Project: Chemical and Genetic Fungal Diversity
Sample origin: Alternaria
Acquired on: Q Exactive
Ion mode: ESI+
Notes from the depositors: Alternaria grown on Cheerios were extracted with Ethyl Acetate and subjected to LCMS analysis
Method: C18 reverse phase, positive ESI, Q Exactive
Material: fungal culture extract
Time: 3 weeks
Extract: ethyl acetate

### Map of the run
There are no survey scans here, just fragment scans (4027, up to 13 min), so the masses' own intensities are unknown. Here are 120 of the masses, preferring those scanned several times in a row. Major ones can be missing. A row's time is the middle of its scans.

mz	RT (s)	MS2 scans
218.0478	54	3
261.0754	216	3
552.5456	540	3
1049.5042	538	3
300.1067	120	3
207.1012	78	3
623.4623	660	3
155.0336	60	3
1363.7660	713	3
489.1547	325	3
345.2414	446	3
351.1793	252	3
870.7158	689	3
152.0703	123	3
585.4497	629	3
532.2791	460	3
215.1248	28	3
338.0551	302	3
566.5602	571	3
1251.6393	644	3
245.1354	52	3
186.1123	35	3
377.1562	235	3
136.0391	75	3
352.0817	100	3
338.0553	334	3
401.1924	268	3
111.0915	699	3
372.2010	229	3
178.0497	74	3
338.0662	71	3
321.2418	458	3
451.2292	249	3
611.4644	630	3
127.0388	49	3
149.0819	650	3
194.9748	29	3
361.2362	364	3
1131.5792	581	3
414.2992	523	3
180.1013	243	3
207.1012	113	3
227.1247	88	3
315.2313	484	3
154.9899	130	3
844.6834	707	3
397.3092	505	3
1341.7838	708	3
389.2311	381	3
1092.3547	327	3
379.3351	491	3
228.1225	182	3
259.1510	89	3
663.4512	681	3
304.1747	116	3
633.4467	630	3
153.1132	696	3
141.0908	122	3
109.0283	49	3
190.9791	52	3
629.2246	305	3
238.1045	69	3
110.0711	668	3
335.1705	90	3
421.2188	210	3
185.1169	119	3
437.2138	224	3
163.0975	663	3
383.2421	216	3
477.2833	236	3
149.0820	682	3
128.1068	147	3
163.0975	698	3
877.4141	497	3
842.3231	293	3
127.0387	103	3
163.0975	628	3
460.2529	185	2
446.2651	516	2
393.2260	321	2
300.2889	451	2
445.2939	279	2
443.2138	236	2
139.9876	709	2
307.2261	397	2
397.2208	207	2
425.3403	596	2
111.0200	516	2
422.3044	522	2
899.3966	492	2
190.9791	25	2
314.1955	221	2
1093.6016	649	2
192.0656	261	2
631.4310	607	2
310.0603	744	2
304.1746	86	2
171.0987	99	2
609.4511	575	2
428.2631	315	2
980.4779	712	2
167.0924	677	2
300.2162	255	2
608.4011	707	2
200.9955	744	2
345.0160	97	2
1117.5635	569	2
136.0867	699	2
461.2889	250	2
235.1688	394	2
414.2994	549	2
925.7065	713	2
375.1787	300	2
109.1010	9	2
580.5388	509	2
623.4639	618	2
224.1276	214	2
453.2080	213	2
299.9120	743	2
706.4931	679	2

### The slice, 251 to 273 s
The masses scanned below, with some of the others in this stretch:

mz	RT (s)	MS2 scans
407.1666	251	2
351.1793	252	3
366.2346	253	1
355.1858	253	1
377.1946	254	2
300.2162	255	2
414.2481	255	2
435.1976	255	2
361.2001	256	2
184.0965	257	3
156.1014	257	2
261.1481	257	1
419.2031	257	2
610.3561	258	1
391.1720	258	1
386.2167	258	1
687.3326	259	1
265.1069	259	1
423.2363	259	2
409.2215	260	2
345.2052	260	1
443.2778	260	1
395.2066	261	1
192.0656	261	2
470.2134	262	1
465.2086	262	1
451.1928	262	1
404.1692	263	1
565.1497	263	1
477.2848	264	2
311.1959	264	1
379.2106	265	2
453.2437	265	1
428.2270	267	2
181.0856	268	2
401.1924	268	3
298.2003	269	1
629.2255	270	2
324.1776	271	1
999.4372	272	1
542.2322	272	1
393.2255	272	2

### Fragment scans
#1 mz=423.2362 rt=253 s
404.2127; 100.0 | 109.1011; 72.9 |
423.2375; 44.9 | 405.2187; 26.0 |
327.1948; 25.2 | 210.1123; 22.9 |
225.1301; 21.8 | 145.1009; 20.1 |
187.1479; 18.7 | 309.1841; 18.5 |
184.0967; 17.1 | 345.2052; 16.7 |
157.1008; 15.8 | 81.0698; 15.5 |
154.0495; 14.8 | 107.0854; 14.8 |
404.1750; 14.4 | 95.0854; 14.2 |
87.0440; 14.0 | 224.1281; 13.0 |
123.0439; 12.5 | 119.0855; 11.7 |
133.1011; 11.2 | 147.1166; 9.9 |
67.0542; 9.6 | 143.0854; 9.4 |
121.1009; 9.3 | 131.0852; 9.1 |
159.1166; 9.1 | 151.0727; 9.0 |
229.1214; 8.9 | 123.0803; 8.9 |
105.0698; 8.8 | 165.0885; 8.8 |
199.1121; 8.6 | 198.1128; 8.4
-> By mass alone: 159.1166 C12H15+, 157.1008 C12H13+, 154.0495 C7H8NO3+, 147.1166 C11H15+, 145.1009 C11H13+, 143.0854 C11H11+, 133.1011 C10H13+, 131.0852 C10H11+, 123.0803 C8H11O+, 123.0439 C7H7O2+, 119.0855 C9H11+, 109.1011 C8H13+, 107.0854 C8H11+, 105.0698 C8H9+, 95.0854 C7H11+, 87.0440 C4H7O2+, 81.0698 C6H9+, 67.0542 C5H7+.

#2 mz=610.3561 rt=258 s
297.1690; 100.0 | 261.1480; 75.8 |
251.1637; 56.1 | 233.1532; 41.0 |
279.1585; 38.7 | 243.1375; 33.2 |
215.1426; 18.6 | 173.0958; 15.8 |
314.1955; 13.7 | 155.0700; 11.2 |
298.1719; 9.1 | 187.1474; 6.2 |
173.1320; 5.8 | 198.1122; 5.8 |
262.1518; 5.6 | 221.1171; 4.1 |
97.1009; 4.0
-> Formula candidates: C32H52NO10+ 0.61. Top candidate: [M+NH4]+ of C32H48O10. If C32H52NO10+: assigned product ions: 314.1955 C16H28NO5+, 297.1690 C16H25O5+, 279.1585 C16H23O4+, 261.1480 C16H21O3+, 251.1637 C15H23O3+, 243.1375 C16H19O2+, 233.1532 C15H21O2+, 221.1171 C13H17O3+, 215.1426 C15H19O+, 198.1122 C10H16NO3+, 187.1474 C14H19+, 173.1320 C13H17+, 173.0958 C12H13O+, 155.0700 C8H11O3+, 97.1009 C7H13+.

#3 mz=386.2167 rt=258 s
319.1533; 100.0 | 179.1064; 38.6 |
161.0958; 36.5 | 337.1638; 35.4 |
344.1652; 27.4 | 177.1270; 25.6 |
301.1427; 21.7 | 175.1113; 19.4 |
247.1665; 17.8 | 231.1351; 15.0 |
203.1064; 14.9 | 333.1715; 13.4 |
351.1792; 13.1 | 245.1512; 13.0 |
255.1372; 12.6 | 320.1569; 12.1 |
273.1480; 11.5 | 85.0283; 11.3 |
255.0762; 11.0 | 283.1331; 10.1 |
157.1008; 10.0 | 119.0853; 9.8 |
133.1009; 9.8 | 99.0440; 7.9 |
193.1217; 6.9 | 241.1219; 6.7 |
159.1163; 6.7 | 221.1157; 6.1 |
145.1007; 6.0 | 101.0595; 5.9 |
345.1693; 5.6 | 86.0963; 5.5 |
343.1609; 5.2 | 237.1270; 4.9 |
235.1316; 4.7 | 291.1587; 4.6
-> C19H32NO7+; most likely C19H28O7 as [M+NH4]+. No structure assigned.
Fragment ions: m/z 351.1792 C19H27O6+; m/z 337.1638 C18H25O6+; m/z 319.1533 C18H23O5+; m/z 301.1427 C18H21O4+; m/z 291.1587 C17H23O4+; m/z 283.1331 C18H19O3+; m/z 273.1480 C17H21O3+; m/z 255.1372 C17H19O2+; m/z 241.1219 C16H17O2+; m/z 237.1270 C17H17O+; m/z 235.1316 C14H19O3+; m/z 203.1064 C13H15O2+; m/z 193.1217 C12H17O2+; m/z 179.1064 C11H15O2+; m/z 177.1270 C12H17O+; m/z 175.1113 C12H15O+; m/z 161.0958 C11H13O+; m/z 159.1163 C12H15+; m/z 157.1008 C12H13+; m/z 145.1007 C11H13+; m/z 133.1009 C10H13+; m/z 119.0853 C9H11+; m/z 101.0595 C5H9O2+; m/z 99.0440 C5H7O2+; m/z 85.0283 C4H5O2+

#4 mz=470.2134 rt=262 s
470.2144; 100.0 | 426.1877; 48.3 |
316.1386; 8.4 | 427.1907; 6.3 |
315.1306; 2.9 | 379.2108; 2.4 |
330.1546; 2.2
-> C24H33NNaO7+; most likely C24H33NO7 as [M+Na]+. No structure assigned.
Fragment ions: m/z 470.2144 C24H33NNaO7+ precursor; m/z 426.1877 C22H29NNaO6+; m/z 379.2108 C21H31O6+; m/z 330.1546 C15H24NO7+; m/z 316.1386 C14H22NO7+

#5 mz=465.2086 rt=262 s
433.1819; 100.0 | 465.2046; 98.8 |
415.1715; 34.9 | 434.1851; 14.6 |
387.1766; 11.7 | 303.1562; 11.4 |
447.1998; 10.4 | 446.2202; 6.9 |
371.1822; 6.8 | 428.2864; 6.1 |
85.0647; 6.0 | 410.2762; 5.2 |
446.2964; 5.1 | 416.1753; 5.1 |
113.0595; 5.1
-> Precursor loses CH4O to 433.1819, C6H10O5 to 303.1562. By mass alone: 113.0595 C6H9O2+, 85.0647 C5H9O+.

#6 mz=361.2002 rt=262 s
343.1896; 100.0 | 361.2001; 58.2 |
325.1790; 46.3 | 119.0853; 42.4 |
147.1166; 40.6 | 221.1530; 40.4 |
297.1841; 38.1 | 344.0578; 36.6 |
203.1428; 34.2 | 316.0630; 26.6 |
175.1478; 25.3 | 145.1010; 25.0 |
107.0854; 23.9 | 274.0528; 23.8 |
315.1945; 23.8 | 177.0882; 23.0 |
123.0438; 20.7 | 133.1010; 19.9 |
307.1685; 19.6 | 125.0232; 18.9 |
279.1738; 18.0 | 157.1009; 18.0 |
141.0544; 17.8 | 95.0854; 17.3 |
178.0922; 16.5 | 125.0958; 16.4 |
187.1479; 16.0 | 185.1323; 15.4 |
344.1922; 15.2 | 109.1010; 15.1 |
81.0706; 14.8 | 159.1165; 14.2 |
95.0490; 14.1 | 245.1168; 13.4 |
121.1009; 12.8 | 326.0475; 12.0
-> Ion formula C21H29O5+; adduct and structure open.
Fragment ions: m/z 361.2001 C21H29O5+ precursor; m/z 343.1896 C21H27O4+; m/z 325.1790 C21H25O3+; m/z 315.1945 C20H27O3+; m/z 307.1685 C21H23O2+; m/z 297.1841 C20H25O2+; m/z 279.1738 C20H23O+; m/z 245.1168 C15H17O3+; m/z 221.1530 C14H21O2+; m/z 203.1428 C14H19O+; m/z 187.1479 C14H19+; m/z 185.1323 C14H17+; m/z 175.1478 C13H19+; m/z 159.1165 C12H15+; m/z 157.1009 C12H13+; m/z 147.1166 C11H15+; m/z 145.1010 C11H13+; m/z 141.0544 C7H9O3+; m/z 133.1010 C10H13+; m/z 125.0958 C8H13O+; m/z 125.0232 C6H5O3+; m/z 123.0438 C7H7O2+; m/z 119.0853 C9H11+; m/z 109.1010 C8H13+; m/z 107.0854 C8H11+; m/z 95.0854 C7H11+; m/z 95.0490 C6H7O+; m/z 81.0706 C6H9+

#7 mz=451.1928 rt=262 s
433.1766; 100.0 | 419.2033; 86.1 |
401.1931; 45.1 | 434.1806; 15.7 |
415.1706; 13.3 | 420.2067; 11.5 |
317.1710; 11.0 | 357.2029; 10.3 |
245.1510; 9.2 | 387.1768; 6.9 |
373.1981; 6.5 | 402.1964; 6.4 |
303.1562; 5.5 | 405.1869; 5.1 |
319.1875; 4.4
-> C21H32NaO9+; most likely C21H32O9 as [M+Na]+. No structure assigned.

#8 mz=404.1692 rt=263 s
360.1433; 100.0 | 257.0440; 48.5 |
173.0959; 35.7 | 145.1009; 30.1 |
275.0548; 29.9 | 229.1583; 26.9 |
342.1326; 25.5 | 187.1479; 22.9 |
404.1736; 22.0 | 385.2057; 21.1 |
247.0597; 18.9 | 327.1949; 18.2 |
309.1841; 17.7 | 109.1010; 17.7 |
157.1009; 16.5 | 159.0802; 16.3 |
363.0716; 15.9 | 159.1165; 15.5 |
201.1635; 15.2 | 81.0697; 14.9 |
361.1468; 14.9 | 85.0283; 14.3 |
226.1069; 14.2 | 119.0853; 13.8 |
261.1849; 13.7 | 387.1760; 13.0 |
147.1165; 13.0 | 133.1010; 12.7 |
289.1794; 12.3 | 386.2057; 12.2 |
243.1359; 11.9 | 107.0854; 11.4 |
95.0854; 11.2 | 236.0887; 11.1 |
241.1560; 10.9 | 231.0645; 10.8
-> Ion formula probably C21H26NO7+.
Fragment ions: m/z 404.1736 C21H26NO7+ precursor; m/z 360.1433 C19H22NO6+; m/z 342.1326 C19H20NO5+; m/z 289.1794 C18H25O3+; m/z 275.0548 C14H11O6+; m/z 257.0440 C14H9O5+; m/z 247.0597 C13H11O5+; m/z 231.0645 C13H11O4+; m/z 229.1583 C16H21O+; m/z 226.1069 C11H16NO4+; m/z 201.1635 C15H21+; m/z 187.1479 C14H19+; m/z 173.0959 C12H13O+; m/z 159.1165 C12H15+; m/z 159.0802 C11H11O+; m/z 157.1009 C12H13+; m/z 147.1165 C11H15+; m/z 145.1009 C11H13+; m/z 133.1010 C10H13+; m/z 119.0853 C9H11+; m/z 109.1010 C8H13+; m/z 107.0854 C8H11+; m/z 95.0854 C7H11+; m/z 85.0283 C4H5O2+; m/z 81.0697 C6H9+

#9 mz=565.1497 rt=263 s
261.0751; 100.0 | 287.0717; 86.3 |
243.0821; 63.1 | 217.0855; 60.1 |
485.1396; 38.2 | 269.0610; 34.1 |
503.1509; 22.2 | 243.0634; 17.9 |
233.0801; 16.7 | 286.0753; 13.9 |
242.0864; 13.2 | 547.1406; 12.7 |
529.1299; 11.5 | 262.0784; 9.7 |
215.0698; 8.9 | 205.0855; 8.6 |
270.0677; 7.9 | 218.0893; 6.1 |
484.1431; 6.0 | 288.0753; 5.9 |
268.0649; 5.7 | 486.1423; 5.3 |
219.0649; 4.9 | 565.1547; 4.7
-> Formula candidates: C21H29N2O16+ 0.89. Top candidate: [M+H]+ of C21H28N2O16. If C21H29N2O16+: assigned ions: 547.1406 C21H27N2O15+, 529.1299 C21H25N2O14+, 503.1509 C20H27N2O13+, 485.1396 C20H25N2O12+, 287.0717 C7H15N2O10+, 286.0753 C8H16NO10+, 269.0610 C7H13N2O9+, 268.0649 C8H14NO9+, 261.0751 C14H13O5+, 243.0821 C6H15N2O8+, 242.0864 C7H16NO8+, 233.0801 C13H13O4+, 219.0649 C12H11O4+, 217.0855 C13H13O3+, 215.0698 C13H11O3+, 205.0855 C12H13O3+. Precursor loses H2O to 547.1406, 2 H2O to 529.1299.

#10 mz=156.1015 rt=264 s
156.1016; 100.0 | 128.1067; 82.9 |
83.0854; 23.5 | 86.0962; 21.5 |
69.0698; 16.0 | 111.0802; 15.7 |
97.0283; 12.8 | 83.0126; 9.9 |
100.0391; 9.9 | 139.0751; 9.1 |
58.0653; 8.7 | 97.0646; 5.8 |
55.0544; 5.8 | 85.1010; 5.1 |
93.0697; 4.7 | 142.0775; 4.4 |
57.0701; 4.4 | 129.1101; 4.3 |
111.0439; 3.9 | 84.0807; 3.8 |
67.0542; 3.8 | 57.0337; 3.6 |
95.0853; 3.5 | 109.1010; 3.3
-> C8H14NO2+; most likely C8H13NO2 as [M+H]+. No structure assigned.
Fragment ions: m/z 156.1016 C8H14NO2+ precursor; m/z 139.0751 C8H11O2+; m/z 128.1067 C7H14NO+; m/z 111.0802 C7H11O+; m/z 111.0439 C6H7O2+; m/z 100.0391 C4H6NO2+; m/z 97.0646 C6H9O+; m/z 97.0283 C5H5O2+; m/z 95.0853 C7H11+; m/z 93.0697 C7H9+; m/z 86.0962 C5H12N+; m/z 85.1010 C6H13+; m/z 84.0807 C5H10N+; m/z 83.0854 C6H11+; m/z 83.0126 C4H3O2+; m/z 69.0698 C5H9+; m/z 67.0542 C5H7+; m/z 58.0653 C3H8N+; m/z 57.0701 C4H9+; m/z 57.0337 C3H5O+; m/z 55.0544 C4H7+
Candidates for C8H13NO2 [M+H]+, with the chance of each: Bemegride, CCC1(C)CC(=O)NC(=O)C1 (0.09); 3-hydroxy-2-(2-methylpropyl)-1,2-dihydropyrrol-5-one, CC(C)CC1NC(=O)C=C1O (0.09); 3-butan-2-ylpyrrolidine-2,5-dione, CCC(C)C1CC(=O)NC1=O (0.09); something else (0.73)

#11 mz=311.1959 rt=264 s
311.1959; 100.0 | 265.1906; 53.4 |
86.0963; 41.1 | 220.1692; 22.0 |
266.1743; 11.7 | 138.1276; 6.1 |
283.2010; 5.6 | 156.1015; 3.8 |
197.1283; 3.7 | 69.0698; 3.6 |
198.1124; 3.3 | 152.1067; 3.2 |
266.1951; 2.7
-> Ion formula probably C16H27N2O4+. A better scan would help confirm this.
Fragment ions: m/z 311.1959 C16H27N2O4+ precursor; m/z 283.2010 C15H27N2O3+; m/z 266.1743 C15H24NO3+; m/z 265.1906 C15H25N2O2+; m/z 220.1692 C14H22NO+; m/z 198.1124 C10H16NO3+; m/z 197.1283 C10H17N2O2+; m/z 156.1015 C8H14NO2+; m/z 152.1067 C9H14NO+; m/z 138.1276 C9H16N+; m/z 86.0963 C5H12N+; m/z 69.0698 C5H9+

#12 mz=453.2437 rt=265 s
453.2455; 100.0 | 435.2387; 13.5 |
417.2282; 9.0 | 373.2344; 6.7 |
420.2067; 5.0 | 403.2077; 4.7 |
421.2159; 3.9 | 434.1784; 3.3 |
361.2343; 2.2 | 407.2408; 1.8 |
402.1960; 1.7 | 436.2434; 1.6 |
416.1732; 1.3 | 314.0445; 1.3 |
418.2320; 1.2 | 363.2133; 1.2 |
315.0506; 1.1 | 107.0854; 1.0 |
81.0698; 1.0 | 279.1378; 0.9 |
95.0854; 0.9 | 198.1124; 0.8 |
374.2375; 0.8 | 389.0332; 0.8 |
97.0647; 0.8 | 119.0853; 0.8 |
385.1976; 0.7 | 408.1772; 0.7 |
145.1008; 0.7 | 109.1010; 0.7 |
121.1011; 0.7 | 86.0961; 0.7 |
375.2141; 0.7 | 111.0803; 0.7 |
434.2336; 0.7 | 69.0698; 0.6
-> C22H38NaO8+; most likely C22H38O8 as [M+Na]+. No structure assigned.

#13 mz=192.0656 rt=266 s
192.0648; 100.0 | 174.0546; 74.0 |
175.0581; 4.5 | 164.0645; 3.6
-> Ion formula C10H10NO3+; adduct and structure open. A better scan would help confirm this.
Fragment ions: m/z 192.0648 C10H10NO3+ precursor; m/z 174.0546 C10H8NO2+

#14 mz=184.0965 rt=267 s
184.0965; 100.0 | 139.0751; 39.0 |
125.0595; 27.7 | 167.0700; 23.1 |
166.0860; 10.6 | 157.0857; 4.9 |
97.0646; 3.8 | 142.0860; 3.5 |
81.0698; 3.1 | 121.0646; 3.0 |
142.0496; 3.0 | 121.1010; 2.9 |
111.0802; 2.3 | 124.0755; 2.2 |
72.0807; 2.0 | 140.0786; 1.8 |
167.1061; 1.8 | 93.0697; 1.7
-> C9H14NO3+; most likely C9H13NO3 as [M+H]+. No structure assigned.
Fragment ions: m/z 184.0965 C9H14NO3+ precursor; m/z 167.0700 C9H11O3+; m/z 166.0860 C9H12NO2+; m/z 157.0857 C8H13O3+; m/z 142.0860 C7H12NO2+; m/z 142.0496 C6H8NO3+; m/z 139.0751 C8H11O2+; m/z 125.0595 C7H9O2+; m/z 124.0755 C7H10NO+; m/z 121.0646 C8H9O+; m/z 111.0802 C7H11O+; m/z 97.0646 C6H9O+; m/z 93.0697 C7H9+; m/z 81.0698 C6H9+; m/z 72.0807 C4H10N+
Candidates for C9H13NO3 [M+H]+, with the chance of each: 3-Aipta, CC(=O)C1=C(O)C(C(C)C)NC1=O (0.15); something else (0.85)

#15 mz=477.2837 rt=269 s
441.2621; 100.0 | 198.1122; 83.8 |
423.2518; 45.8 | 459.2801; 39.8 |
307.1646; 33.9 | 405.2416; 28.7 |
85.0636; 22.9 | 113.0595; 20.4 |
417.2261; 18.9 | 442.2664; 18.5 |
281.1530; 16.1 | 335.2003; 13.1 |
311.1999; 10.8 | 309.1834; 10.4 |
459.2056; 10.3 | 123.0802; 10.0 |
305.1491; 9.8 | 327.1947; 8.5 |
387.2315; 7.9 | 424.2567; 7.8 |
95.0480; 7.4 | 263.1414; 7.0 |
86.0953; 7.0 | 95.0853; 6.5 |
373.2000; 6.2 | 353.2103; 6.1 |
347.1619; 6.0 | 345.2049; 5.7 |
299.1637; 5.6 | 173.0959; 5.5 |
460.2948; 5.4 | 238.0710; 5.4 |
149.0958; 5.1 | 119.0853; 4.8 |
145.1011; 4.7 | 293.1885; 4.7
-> C27H41O7+; most likely C27H40O7 as [M+H]+. No structure assigned. A better scan would help confirm this.
Fragment ions: m/z 441.2621 C27H37O5+; m/z 423.2518 C27H35O4+; m/z 417.2261 C24H33O6+; m/z 405.2416 C27H33O3+; m/z 387.2315 C27H31O2+; m/z 373.2000 C22H29O5+; m/z 345.2049 C21H29O4+; m/z 327.1947 C21H27O3+; m/z 311.1999 C21H27O2+; m/z 299.1637 C19H23O3+; m/z 173.0959 C12H13O+; m/z 149.0958 C10H13O+; m/z 145.1011 C11H13+; m/z 123.0802 C8H11O+; m/z 119.0853 C9H11+; m/z 113.0595 C6H9O2+; m/z 95.0853 C7H11+; m/z 95.0480 C6H7O+; m/z 85.0636 C5H9O+

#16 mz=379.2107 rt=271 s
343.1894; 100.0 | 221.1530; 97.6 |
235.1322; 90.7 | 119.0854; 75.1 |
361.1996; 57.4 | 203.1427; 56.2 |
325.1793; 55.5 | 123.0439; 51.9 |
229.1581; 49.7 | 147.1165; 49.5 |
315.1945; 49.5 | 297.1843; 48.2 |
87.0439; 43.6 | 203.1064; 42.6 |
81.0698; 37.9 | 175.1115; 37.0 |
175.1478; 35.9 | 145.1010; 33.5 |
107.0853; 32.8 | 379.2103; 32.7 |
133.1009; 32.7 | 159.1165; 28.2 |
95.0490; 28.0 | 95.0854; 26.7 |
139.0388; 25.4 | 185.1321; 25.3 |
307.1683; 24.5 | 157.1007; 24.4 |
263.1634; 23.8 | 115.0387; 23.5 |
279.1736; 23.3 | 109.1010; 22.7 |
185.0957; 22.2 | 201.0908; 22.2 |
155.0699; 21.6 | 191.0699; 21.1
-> Ion formula C21H31O6+; adduct and structure open.
Fragment ions: m/z 379.2103 C21H31O6+ precursor; m/z 361.1996 C21H29O5+; m/z 343.1894 C21H27O4+; m/z 325.1793 C21H25O3+; m/z 315.1945 C20H27O3+; m/z 307.1683 C21H23O2+; m/z 297.1843 C20H25O2+; m/z 279.1736 C20H23O+; m/z 263.1634 C16H23O3+; m/z 235.1322 C14H19O3+; m/z 229.1581 C16H21O+; m/z 221.1530 C14H21O2+; m/z 203.1427 C14H19O+; m/z 203.1064 C13H15O2+; m/z 201.0908 C13H13O2+; m/z 191.0699 C11H11O3+; m/z 185.1321 C14H17+; m/z 185.0957 C13H13O+; m/z 175.1478 C13H19+; m/z 175.1115 C12H15O+; m/z 159.1165 C12H15+; m/z 157.1007 C12H13+; m/z 155.0699 C8H11O3+; m/z 147.1165 C11H15+; m/z 145.1010 C11H13+; m/z 139.0388 C7H7O3+; m/z 133.1009 C10H13+; m/z 123.0439 C7H7O2+; m/z 119.0854 C9H11+; m/z 115.0387 C5H7O3+; m/z 109.1010 C8H13+; m/z 107.0853 C8H11+; m/z 95.0854 C7H11+; m/z 95.0490 C6H7O+; m/z 87.0439 C4H7O2+; m/z 81.0698 C6H9+
Candidates for C21H30O6 [M+H]+, with the chance of each: Tricycloalterfurene F, CC(=CC1CC2(C)OC3=C(CC2O1)C(=O)C(O)CC3)CCCC(C)C(=O)O (0.07); Tricycloalterfurene E, CC(=CC1CC2(C)OC3=C(CC2O1)C(=O)CCC3O)CCCC(C)C(=O)O (0.03); something else (0.90)

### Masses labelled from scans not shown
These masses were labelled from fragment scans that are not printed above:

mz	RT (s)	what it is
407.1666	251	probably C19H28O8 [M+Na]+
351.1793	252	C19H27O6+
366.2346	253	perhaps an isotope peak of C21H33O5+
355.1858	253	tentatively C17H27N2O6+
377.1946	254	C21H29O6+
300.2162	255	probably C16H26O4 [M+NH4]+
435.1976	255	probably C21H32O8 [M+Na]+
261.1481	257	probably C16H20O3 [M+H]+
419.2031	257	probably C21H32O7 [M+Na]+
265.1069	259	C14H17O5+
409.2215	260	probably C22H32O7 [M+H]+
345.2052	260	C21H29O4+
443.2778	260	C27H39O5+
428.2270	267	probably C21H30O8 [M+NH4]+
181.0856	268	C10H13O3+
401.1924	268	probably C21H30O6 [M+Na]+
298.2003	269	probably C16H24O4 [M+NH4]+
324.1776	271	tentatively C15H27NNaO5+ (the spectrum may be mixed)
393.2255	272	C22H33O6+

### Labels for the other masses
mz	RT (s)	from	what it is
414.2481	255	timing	probably [M+NH4]+ of the molecule that gives 419.2031 (C21H32O7)
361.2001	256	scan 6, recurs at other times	C21H29O5+ (perhaps background, or a peak's tail)
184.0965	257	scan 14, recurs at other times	probably C9H13NO3 [M+H]+ (perhaps background, or a peak's tail)
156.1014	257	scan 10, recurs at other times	probably C8H13NO2 [M+H]+ (perhaps background, or a peak's tail)
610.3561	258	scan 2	no label
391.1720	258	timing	probably [M+Na]+ of the molecule that gives 386.2167 (C19H28O7)
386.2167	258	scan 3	probably C19H28O7 [M+NH4]+
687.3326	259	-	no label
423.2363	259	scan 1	no label
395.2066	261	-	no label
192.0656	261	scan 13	probably C10H10NO3+
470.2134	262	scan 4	probably C24H33NO7 [M+Na]+
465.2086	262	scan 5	no label
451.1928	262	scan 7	probably C21H32O9 [M+Na]+
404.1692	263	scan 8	tentatively C21H26NO7+
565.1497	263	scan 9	no label
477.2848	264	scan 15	probably C27H40O7 [M+H]+
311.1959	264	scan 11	tentatively C16H27N2O4+
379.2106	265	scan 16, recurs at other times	C21H31O6+ (perhaps background, or a peak's tail)
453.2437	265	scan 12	probably C22H38O8 [M+Na]+
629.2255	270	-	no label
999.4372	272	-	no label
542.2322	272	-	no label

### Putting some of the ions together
- At 257 s, 2 masses probably come from one molecule, C21H32O7: 419.2031 [M+Na]+ and 414.2481 [M+NH4]+.
- At 258 s, 2 masses probably come from one molecule, C19H28O7: 386.2167 [M+NH4]+ and 391.1720 [M+Na]+.